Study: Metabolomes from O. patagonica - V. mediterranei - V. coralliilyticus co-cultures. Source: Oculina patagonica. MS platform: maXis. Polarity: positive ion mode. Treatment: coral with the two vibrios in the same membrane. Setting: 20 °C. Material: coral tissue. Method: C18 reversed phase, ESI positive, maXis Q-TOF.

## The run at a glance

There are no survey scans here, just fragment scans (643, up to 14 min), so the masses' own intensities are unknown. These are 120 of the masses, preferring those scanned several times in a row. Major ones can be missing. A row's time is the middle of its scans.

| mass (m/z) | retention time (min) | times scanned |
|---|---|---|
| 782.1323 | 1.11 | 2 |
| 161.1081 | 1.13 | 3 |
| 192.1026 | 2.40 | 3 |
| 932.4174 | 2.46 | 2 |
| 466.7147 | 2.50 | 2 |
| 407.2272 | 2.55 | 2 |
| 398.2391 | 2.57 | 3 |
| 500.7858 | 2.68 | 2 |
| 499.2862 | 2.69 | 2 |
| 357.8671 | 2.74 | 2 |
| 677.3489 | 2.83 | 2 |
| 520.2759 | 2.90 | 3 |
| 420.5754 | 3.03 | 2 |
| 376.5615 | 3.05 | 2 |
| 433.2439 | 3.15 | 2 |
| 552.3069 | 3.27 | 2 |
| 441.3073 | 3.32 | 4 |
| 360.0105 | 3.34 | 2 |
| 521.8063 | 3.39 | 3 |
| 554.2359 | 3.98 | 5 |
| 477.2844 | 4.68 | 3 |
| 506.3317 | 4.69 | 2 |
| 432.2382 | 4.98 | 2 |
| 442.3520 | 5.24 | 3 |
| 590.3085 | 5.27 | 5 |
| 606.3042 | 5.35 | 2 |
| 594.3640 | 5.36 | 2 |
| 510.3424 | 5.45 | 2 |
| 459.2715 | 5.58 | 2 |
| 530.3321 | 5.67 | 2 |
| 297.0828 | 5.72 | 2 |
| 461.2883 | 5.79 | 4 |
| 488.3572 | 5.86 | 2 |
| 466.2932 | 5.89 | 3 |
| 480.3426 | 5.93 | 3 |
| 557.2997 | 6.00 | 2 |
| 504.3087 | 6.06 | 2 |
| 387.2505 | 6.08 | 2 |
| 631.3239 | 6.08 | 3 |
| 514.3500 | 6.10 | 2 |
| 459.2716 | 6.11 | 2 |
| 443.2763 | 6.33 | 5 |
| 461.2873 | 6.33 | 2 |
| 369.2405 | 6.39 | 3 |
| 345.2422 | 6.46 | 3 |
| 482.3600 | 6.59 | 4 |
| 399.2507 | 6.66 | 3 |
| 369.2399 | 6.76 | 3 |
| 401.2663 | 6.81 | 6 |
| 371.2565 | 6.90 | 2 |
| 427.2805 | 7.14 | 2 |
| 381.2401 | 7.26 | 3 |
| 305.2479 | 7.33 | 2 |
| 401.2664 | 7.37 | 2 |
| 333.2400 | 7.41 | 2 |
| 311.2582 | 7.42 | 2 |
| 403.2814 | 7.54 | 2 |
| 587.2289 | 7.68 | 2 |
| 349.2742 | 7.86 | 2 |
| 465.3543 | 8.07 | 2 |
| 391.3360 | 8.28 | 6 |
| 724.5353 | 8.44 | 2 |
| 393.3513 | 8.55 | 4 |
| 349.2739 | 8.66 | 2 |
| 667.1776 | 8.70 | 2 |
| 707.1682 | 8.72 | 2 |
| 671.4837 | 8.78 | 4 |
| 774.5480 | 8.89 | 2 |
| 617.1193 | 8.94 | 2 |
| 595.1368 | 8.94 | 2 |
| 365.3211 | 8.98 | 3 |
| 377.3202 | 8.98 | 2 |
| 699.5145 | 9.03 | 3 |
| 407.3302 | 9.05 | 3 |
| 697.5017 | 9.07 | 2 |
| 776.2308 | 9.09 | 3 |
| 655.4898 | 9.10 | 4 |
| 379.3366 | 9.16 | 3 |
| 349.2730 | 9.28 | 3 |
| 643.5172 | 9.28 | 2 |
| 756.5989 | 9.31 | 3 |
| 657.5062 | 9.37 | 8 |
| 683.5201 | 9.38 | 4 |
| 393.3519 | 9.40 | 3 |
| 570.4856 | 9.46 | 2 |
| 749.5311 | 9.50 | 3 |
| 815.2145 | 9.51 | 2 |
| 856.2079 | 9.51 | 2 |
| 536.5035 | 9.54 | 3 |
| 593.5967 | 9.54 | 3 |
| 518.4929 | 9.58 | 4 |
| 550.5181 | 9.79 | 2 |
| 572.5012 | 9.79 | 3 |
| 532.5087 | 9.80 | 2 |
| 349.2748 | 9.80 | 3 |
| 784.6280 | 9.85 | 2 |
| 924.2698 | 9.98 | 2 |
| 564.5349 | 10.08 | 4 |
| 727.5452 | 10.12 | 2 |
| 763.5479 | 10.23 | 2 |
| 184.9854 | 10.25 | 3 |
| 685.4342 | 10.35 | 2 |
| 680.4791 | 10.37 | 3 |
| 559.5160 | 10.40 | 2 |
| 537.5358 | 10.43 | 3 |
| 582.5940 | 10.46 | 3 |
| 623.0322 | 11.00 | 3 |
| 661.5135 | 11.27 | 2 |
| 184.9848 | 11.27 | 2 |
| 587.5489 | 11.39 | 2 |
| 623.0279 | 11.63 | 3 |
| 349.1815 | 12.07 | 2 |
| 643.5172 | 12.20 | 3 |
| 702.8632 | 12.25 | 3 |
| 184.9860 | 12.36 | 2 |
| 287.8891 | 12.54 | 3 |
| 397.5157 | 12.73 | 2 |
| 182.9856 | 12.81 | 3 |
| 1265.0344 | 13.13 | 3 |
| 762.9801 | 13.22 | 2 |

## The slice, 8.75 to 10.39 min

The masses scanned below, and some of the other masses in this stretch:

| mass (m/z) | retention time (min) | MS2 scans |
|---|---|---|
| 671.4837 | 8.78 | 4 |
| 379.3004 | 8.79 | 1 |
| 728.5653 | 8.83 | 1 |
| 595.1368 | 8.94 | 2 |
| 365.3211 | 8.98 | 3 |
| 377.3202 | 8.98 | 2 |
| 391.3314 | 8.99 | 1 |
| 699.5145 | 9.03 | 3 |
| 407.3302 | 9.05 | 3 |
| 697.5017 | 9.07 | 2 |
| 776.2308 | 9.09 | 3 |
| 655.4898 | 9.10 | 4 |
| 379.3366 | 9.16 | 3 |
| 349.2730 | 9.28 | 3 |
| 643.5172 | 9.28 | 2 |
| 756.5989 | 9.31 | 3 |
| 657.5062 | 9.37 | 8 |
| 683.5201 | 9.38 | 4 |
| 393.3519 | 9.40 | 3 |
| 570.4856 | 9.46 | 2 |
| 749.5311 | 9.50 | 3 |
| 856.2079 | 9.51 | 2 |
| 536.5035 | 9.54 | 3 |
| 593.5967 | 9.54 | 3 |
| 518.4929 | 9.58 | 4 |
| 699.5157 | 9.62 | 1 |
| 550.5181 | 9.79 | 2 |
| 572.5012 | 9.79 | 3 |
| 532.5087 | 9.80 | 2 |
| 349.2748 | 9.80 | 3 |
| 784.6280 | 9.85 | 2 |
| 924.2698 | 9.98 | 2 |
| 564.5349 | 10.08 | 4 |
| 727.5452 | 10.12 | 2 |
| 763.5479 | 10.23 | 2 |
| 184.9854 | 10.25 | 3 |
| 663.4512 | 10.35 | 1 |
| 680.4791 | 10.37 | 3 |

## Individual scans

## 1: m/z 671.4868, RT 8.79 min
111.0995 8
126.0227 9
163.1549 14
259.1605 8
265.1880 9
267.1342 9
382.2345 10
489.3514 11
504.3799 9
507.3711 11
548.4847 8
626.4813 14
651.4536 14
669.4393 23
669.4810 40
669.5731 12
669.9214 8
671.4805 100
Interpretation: By mass alone: 163.1549 C6H19N4O+.

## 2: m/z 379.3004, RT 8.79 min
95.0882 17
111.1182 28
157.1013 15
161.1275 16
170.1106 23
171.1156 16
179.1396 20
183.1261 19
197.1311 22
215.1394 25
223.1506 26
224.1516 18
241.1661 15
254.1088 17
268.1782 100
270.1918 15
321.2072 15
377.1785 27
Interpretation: By mass alone: 157.1013 C12H13+, 111.1182 C8H15+.

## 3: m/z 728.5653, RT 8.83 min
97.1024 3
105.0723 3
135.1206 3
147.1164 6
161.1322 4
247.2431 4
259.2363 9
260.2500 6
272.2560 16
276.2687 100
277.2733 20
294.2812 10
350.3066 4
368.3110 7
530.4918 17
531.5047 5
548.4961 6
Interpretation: [M+H]+ of HexCer 35:2;O3, C41H77NO9.
Annotated peaks:
- m/z 530.4918 C35H64NO2+
- m/z 294.2812 C19H36NO+
- m/z 276.2687 C19H34N+
- m/z 247.2431 C18H31+
- m/z 147.1164 C11H15+

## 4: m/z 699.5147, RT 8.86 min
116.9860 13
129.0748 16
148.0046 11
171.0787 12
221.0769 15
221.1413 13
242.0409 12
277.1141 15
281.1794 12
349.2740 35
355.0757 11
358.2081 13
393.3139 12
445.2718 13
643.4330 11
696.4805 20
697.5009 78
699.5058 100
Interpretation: No confident match or formula.

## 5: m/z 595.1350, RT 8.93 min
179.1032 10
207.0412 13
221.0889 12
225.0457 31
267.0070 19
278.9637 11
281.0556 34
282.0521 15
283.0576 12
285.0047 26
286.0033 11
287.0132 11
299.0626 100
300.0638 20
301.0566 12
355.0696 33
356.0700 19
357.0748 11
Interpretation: Likely siloxane background ion. This scan alone may not settle the call.

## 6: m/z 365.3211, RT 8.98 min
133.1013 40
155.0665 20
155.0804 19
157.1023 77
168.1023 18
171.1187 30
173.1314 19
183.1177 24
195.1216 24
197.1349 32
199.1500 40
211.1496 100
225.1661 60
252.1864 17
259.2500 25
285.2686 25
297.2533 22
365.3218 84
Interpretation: Best ion formula, uncertain: C27H41+. This scan alone may not settle the call. Much of the strong signal is not assigned to this ion.

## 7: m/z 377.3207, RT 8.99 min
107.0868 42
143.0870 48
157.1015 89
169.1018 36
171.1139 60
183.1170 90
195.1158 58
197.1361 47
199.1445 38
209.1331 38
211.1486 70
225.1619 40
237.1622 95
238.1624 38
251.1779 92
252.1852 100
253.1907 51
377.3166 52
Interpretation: By mass alone: 169.1018 C13H13+, 157.1015 C12H13+, 107.0868 C8H11+.

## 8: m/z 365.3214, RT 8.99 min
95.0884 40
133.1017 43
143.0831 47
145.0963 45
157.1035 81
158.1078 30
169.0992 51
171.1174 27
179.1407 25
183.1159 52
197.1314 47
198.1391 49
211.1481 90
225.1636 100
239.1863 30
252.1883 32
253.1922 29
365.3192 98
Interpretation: Best ion formula, uncertain: C27H41+. Much of the strong signal is not assigned to this ion.

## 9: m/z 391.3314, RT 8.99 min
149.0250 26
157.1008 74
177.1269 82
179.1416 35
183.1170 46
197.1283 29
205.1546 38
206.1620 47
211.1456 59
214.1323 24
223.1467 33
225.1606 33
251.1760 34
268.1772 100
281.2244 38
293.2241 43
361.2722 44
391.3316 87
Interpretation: Not annotated.

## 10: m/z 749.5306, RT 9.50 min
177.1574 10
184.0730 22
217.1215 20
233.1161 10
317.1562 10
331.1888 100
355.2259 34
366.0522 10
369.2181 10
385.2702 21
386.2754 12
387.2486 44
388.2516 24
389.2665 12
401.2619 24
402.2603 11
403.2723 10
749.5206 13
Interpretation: Tentative formulas, best first: C42H73N2O9+, score 0.11.

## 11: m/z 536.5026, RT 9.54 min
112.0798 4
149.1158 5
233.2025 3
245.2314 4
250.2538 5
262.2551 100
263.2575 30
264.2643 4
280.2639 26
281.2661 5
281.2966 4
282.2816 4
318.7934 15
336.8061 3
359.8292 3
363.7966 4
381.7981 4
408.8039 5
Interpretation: A weak lead: Cer 34:2;O2, C34H65NO3, [M+H]+. This scan alone may not settle the call.
Annotated peaks:
- m/z 280.2639 C18H34NO+
- m/z 262.2551 C18H32N+
- m/z 250.2538 C17H32N+

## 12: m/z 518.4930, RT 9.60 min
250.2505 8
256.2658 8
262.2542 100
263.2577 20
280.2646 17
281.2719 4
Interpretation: Appears at about the same time as scan 11, and the two masses fit one molecule, C34H65NO3, as [M+H]+ there and [M+H-H2O]+ here. That would make the ion C34H64NO2+.
Annotated peaks:
- m/z 280.2646 C18H34NO+
- m/z 262.2542 C18H32N+
- m/z 256.2658 C16H34NO+

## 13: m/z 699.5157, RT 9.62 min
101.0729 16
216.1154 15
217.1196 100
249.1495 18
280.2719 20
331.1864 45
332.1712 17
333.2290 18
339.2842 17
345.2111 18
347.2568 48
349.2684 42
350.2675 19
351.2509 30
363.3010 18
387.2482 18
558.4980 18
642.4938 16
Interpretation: Precursor loses C2H8NO4P to 558.4980. Tentative formulas, best first: C38H71N2O9+, score 0.08.

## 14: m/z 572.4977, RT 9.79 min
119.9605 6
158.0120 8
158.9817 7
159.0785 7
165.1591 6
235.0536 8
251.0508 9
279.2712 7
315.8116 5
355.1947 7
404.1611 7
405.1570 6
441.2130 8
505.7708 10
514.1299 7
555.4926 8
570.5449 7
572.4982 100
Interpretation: The ion is C35H67NNaO3+. This ion alone may not settle the call.

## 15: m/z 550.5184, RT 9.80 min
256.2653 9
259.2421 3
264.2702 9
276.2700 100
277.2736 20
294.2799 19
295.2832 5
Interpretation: [M+H]+ of Cer 35:2;O2, C35H67NO3.
Annotated peaks:
- m/z 294.2799 C19H36NO+
- m/z 276.2700 C19H34N+
- m/z 264.2702 C18H34N+
- m/z 256.2653 C16H34NO+

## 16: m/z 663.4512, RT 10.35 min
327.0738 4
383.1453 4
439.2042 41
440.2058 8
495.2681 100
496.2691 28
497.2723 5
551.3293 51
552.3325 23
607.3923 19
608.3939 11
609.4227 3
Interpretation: Putatively Tris(2,4-di-tert-butylphenyl)phosphate (C42H63O4P, [M+H]+): CC(C)(C)c1ccc(OP(=O)(Oc2ccc(C(C)(C)C)cc2C(C)(C)C)Oc2ccc(C(C)(C)C)cc2C(C)(C)C)c(C(C)(C)C)c1. (Organic acids and derivatives > Organic phosphoric acids and derivatives).
Annotated peaks:
- m/z 607.3923 C38H56O4P+ (loss of C4H8)
- m/z 551.3293 C34H48O4P+
- m/z 495.2681 C30H40O4P+
- m/z 439.2042 C26H32O4P+

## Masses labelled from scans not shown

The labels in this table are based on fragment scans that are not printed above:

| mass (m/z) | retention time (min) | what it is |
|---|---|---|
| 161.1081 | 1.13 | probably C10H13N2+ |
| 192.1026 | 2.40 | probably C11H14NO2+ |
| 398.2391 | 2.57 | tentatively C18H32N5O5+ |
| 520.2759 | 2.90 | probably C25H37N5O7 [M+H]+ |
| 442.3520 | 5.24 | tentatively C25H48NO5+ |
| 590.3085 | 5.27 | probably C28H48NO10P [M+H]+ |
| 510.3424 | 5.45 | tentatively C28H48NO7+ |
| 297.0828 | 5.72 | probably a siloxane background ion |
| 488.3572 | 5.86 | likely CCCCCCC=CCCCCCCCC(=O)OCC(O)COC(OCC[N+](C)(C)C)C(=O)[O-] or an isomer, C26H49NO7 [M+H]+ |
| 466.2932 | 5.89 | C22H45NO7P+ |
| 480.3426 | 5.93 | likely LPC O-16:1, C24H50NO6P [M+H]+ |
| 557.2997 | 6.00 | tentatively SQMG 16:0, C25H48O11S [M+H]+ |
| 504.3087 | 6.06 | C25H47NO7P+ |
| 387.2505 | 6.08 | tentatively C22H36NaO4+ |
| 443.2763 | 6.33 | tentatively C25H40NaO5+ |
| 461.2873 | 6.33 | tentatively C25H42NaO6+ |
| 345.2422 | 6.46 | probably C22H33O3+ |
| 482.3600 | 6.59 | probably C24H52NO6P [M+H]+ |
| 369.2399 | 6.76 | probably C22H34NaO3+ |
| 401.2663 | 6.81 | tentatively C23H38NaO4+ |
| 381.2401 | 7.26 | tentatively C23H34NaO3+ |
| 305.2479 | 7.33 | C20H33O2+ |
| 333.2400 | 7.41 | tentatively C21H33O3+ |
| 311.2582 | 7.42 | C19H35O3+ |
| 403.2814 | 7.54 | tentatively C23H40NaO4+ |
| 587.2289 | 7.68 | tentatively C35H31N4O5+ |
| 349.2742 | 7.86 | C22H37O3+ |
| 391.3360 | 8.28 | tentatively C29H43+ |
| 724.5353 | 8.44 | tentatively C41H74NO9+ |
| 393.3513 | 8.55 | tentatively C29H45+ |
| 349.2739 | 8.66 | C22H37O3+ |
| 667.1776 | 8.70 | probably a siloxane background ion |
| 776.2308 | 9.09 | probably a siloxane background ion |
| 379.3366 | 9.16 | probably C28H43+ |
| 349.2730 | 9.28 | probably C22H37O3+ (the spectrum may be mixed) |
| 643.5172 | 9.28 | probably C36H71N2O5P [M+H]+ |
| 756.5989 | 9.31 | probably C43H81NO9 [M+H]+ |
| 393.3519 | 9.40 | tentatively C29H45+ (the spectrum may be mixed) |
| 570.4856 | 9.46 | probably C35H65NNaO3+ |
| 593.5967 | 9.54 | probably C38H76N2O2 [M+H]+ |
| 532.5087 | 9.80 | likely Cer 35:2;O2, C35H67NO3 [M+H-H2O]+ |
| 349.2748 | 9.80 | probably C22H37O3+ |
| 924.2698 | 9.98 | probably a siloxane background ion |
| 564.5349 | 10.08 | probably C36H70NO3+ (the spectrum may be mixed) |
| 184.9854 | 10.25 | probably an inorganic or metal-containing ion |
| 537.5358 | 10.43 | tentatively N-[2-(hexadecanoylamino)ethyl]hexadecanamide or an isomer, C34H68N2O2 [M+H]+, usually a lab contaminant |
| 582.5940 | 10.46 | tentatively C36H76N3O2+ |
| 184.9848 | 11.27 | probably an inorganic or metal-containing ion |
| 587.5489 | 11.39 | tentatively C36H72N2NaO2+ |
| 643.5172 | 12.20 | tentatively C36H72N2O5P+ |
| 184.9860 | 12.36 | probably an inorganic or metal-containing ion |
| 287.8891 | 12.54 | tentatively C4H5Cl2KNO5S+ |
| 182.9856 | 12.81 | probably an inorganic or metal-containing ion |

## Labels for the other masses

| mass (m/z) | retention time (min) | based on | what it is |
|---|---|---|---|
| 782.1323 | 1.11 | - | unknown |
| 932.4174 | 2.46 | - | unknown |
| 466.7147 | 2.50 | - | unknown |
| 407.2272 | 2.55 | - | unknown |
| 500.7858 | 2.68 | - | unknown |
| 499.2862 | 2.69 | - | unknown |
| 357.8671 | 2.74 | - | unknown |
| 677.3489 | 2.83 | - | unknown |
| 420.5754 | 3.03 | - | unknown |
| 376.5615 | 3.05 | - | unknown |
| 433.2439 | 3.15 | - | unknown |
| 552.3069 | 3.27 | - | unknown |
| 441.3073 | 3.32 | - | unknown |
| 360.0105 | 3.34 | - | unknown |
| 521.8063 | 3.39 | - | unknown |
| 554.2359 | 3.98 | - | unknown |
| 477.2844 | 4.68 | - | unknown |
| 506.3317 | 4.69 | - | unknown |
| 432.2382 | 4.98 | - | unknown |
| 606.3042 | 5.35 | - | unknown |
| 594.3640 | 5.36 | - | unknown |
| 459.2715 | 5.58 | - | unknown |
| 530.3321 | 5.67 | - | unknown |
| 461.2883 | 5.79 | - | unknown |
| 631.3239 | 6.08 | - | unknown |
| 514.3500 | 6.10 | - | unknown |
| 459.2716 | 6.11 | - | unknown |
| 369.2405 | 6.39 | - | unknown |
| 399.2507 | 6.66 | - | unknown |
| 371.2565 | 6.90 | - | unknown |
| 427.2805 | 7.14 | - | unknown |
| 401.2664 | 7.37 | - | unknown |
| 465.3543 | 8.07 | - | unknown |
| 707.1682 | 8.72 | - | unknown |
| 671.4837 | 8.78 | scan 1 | unknown |
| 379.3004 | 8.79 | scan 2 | unknown |
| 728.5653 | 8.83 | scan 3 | HexCer 35:2;O3, C41H77NO9 [M+H]+ |
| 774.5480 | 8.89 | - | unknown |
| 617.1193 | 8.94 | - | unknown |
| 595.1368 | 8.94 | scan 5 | probably a siloxane background ion |
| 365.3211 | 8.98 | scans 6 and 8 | tentatively C27H41+ (the spectrum may be mixed) |
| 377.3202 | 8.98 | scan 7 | unknown |
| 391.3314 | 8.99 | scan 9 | unknown |
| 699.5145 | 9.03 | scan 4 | unknown |
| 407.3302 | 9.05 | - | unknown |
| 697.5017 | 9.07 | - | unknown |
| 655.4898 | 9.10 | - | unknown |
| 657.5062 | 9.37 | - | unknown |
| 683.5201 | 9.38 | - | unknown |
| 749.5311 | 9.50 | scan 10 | unknown |
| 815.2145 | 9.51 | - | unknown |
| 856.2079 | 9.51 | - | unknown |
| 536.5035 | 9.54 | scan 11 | tentatively Cer 34:2;O2, C34H65NO3 [M+H]+ |
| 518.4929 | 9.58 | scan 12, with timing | probably [M+H-H2O]+ of the molecule that gives 536.5035 (tentatively Cer 34:2;O2) |
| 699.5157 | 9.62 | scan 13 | unknown |
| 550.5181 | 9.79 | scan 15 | Cer 35:2;O2, C35H67NO3 [M+H]+ |
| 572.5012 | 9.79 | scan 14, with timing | probably [M+Na]+ of the molecule that gives 550.5181 (Cer 35:2;O2) |
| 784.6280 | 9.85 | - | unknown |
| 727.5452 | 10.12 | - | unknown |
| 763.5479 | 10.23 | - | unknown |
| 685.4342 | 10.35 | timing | probably [M+Na]+ of the molecule that gives 663.4512 (putatively Tris(2,4-di-tert-butylphenyl)phosphate), usually a lab contaminant |
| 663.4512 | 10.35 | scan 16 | putatively Tris(2,4-di-tert-butylphenyl)phosphate, C42H63O4P [M+H]+, usually a lab contaminant |
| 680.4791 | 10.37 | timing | probably [M+NH4]+ of the molecule that gives 663.4512 (putatively Tris(2,4-di-tert-butylphenyl)phosphate), usually a lab contaminant |
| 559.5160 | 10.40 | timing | probably [M+Na]+ of the molecule that gives 537.5358 (tentatively N-[2-(hexadecanoylamino)ethyl]hexadecanamide or an isomer), usually a lab contaminant |
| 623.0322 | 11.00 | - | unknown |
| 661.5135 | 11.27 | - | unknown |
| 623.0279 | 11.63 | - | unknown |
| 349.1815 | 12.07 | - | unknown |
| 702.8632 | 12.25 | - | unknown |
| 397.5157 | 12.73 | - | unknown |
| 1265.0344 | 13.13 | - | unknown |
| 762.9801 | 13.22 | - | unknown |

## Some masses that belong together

- At 9.54 min, 2 masses probably come from one molecule, tentatively Cer 34:2;O2 (C34H65NO3): 536.5035 [M+H]+ and 518.4929 [M+H-H2O]+.
- At 9.79 min, 2 masses probably come from one molecule, Cer 35:2;O2 (C35H67NO3): 550.5181 [M+H]+ and 572.5012 [M+Na]+.
- At 10.35 min, 3 masses probably come from one molecule, putatively Tris(2,4-di-tert-butylphenyl)phosphate (C42H63O4P), usually a lab contaminant: 663.4512 [M+H]+, 685.4342 [M+Na]+ and 680.4791 [M+NH4]+.
- At 10.43 min, 2 masses probably come from one molecule, tentatively N-[2-(hexadecanoylamino)ethyl]hexadecanamide or an isomer (C34H68N2O2), usually a lab contaminant: 537.5358 [M+H]+ and 559.5160 [M+Na]+.